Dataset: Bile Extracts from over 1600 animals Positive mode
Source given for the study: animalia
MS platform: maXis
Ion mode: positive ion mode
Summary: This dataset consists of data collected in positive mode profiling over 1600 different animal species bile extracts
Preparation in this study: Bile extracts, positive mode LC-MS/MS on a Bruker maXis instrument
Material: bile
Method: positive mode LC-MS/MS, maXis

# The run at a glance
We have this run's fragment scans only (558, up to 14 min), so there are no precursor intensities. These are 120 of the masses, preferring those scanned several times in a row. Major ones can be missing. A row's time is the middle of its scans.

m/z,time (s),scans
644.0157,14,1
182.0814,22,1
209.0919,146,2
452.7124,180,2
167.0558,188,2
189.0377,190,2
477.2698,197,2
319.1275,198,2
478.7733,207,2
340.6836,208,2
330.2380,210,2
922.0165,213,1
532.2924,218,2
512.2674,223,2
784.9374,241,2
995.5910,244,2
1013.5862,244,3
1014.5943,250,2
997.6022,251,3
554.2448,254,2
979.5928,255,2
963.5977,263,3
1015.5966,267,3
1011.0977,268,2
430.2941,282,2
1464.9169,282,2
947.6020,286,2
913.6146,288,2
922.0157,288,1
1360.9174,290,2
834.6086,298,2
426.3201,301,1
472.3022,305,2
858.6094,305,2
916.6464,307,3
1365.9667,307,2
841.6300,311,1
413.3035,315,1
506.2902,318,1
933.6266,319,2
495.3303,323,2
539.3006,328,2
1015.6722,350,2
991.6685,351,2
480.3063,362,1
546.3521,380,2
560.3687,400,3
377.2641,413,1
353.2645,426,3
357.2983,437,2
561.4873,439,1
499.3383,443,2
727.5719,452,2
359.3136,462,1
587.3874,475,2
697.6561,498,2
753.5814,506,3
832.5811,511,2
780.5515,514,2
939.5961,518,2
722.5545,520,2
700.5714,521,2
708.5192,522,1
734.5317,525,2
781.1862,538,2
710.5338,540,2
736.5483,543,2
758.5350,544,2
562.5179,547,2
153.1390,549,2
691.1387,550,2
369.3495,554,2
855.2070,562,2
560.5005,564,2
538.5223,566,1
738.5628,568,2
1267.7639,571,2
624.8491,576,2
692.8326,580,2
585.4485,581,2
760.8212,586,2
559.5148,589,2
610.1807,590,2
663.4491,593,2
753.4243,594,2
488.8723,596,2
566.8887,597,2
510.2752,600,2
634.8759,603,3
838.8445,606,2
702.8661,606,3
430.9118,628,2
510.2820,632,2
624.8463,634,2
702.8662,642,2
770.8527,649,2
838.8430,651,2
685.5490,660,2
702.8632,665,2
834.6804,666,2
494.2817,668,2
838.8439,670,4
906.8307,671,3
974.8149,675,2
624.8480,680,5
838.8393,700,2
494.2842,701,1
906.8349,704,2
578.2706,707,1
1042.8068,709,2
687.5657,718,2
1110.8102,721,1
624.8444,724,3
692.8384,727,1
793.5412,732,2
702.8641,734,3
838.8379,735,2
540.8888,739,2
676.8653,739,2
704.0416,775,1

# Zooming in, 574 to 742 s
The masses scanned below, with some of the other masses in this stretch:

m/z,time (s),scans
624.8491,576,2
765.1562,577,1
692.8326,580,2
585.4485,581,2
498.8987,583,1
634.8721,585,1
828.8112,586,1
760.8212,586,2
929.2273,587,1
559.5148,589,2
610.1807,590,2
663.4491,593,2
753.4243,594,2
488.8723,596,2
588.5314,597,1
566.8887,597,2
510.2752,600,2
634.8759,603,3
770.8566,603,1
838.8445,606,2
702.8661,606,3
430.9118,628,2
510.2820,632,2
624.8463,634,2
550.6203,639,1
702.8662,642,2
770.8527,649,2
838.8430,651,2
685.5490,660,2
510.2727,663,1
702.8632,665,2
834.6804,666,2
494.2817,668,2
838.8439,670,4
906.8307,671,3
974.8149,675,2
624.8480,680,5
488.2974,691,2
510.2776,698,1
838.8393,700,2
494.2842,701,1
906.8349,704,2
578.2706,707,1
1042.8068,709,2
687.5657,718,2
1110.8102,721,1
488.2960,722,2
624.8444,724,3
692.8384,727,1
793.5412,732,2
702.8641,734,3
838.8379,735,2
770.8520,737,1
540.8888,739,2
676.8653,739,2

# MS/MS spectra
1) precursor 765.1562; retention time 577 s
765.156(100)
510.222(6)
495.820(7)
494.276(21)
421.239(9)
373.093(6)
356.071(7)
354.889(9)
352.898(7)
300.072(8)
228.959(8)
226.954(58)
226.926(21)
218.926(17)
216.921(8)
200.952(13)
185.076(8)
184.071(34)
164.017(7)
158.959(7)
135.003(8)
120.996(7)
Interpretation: Likely siloxane background ion. This scan alone may not settle the call. Estimated probability 0.93.

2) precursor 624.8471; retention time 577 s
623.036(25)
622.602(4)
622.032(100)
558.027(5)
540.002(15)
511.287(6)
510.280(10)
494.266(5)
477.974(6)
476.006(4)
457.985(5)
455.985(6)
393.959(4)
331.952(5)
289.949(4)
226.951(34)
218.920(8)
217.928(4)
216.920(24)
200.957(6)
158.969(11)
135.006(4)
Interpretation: Likely inorganic or metal-containing ion. This scan alone may not settle the call. Estimated probability 0.53.

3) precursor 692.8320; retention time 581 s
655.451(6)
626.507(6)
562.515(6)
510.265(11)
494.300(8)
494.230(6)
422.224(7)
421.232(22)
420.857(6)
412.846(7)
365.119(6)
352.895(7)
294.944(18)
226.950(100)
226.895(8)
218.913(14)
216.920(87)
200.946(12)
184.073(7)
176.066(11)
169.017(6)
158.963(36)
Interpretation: Likely inorganic or metal-containing ion. This scan alone may not settle the call. Estimated probability 0.74.

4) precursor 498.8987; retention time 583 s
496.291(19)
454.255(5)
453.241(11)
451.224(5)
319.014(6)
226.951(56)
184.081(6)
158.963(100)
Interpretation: Likely salt cluster ion. Estimated probability 0.80.

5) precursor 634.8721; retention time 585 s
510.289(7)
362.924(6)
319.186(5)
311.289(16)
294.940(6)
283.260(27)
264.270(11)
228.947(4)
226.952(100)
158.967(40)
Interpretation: Likely salt cluster ion. This scan alone may not settle the call. Estimated probability 0.78.

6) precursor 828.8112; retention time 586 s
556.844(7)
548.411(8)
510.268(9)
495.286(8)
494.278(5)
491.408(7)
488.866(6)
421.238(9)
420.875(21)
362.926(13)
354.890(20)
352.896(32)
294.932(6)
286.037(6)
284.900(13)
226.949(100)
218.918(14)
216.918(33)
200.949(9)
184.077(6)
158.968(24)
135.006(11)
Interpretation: Reads as salt cluster ion (C11H11O22ClNa13+). This scan alone may not settle the call. Estimated probability 0.57.

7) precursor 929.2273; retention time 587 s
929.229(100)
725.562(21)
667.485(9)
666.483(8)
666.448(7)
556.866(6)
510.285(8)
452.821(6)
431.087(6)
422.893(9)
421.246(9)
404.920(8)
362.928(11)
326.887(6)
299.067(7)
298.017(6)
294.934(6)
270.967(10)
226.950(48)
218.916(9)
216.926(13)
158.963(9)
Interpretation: Likely siloxane background ion. This scan alone may not settle the call. Estimated probability 0.93.

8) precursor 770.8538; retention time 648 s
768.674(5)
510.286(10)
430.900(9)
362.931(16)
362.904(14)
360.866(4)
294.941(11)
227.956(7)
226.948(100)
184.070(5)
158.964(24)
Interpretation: Likely salt cluster ion. Estimated probability 0.90.

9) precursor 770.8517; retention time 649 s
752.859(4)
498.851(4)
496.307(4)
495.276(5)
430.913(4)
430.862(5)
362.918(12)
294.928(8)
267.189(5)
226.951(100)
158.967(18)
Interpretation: Likely salt cluster ion. This scan alone may not settle the call. Estimated probability 0.88.

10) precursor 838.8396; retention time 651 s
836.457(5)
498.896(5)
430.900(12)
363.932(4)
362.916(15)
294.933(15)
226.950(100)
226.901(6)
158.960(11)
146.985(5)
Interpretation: Likely salt cluster ion. This scan alone may not settle the call. Estimated probability 0.88.

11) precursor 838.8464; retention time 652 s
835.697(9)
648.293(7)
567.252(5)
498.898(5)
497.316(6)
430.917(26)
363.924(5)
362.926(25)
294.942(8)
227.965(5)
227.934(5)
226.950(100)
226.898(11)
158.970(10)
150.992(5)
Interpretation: Reads as salt cluster ion (C12H8O20F6Na11+). Estimated probability 0.89.

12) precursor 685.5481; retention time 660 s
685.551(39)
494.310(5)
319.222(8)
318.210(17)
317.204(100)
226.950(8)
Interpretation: Tentative composition C45H74NaO3+. This scan alone may not settle the call. Much of the strong signal is not assigned to this ion.

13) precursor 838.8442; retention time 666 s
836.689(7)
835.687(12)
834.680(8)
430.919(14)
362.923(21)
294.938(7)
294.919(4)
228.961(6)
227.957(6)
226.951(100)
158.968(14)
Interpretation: Likely salt cluster ion. Estimated probability 0.89.

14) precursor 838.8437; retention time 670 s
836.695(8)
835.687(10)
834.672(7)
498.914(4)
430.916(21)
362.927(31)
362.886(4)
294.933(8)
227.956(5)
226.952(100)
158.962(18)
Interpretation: Likely salt cluster ion. Estimated probability 0.89.

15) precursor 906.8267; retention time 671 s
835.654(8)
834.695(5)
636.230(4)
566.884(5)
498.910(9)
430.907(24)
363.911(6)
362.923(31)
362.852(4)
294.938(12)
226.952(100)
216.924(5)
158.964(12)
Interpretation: Likely salt cluster ion. This scan alone may not settle the call. Estimated probability 0.83.

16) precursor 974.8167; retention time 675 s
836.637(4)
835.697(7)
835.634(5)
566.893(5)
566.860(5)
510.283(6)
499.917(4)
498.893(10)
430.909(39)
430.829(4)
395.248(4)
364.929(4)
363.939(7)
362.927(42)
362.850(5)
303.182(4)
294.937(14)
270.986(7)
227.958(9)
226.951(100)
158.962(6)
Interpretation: Tentative composition C63H108NO6+. This scan alone may not settle the call. Much of the strong signal is not assigned to this ion.

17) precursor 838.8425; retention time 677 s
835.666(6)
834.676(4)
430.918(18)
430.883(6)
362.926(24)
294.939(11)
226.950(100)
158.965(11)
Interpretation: Likely salt cluster ion. Estimated probability 0.89.

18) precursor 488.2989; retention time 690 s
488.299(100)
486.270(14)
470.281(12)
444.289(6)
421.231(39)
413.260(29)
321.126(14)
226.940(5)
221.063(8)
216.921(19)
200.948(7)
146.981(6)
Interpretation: Tentative composition C26H43NNaO6+. This scan alone may not settle the call.

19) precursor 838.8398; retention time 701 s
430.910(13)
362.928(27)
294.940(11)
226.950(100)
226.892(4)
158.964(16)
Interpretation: Likely salt cluster ion. Estimated probability 0.89.

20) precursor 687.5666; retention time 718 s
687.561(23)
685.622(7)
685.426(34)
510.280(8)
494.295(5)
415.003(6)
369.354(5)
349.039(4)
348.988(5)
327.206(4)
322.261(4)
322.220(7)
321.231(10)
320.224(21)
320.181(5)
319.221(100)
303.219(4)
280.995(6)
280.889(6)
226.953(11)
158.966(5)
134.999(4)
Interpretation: Tentative composition C45H76NaO3+. This scan alone may not settle the call.

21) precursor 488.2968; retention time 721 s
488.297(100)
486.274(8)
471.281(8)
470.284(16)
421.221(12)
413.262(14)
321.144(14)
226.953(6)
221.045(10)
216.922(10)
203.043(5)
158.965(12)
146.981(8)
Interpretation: Tentatively glycocholic acid, CC(CCC(=O)NCC(=O)O)C1CCC2C3C(O)CC4CC(O)CCC4(C)C3CC(O)C12C or a related isomer (C26H43NO6, [M+Na]+).

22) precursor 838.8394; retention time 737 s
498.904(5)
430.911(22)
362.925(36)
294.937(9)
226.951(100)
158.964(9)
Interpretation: Likely salt cluster ion. Estimated probability 0.89.

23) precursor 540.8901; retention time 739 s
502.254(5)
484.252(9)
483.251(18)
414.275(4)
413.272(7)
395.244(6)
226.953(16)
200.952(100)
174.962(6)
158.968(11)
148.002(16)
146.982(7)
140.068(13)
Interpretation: Likely inorganic or metal-containing ion. This scan alone may not settle the call. Estimated probability 0.55.

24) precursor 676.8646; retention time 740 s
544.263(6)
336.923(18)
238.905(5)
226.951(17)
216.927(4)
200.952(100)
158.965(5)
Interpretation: Likely inorganic or metal-containing ion. Estimated probability 0.80.

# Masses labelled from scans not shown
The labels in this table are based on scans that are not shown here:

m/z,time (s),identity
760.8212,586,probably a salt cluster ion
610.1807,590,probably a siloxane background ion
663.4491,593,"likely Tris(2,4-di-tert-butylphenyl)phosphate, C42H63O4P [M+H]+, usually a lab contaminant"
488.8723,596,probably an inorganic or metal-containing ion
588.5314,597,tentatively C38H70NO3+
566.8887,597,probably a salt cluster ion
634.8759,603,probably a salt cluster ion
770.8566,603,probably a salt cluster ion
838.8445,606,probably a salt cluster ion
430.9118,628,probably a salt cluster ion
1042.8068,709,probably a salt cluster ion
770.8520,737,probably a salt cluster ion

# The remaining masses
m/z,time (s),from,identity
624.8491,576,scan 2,probably an inorganic or metal-containing ion
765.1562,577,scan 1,probably a siloxane background ion
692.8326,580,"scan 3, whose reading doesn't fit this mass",unknown
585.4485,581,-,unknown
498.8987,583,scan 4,probably a salt cluster ion
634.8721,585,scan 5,probably a salt cluster ion
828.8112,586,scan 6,probably a salt cluster ion
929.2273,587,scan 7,probably a siloxane background ion
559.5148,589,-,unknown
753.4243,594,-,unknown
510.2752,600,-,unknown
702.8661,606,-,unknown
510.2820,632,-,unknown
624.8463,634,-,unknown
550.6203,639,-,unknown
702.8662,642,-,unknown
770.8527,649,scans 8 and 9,probably a salt cluster ion
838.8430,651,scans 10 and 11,probably a salt cluster ion
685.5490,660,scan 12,tentatively C45H74NaO3+ (the spectrum may be mixed)
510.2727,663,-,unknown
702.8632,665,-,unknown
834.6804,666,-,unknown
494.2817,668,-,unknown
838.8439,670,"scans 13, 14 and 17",probably a salt cluster ion
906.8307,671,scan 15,probably a salt cluster ion
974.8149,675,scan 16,tentatively C63H108NO6+ (the spectrum may be mixed)
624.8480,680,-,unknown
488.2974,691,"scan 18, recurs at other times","tentatively C26H43NNaO6+ (perhaps background, or a peak's tail)"
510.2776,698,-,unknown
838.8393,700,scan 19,probably a salt cluster ion
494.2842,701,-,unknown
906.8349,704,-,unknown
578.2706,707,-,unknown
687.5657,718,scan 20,tentatively C45H76NaO3+
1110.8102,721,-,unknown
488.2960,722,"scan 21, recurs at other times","tentatively glycocholic acid or an isomer, C26H43NO6 [M+Na]+ (perhaps background, or a peak's tail)"
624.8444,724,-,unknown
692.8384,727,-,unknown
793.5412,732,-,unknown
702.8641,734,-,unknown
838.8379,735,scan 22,probably a salt cluster ion
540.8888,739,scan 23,probably an inorganic or metal-containing ion
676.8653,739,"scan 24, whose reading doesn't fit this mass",unknown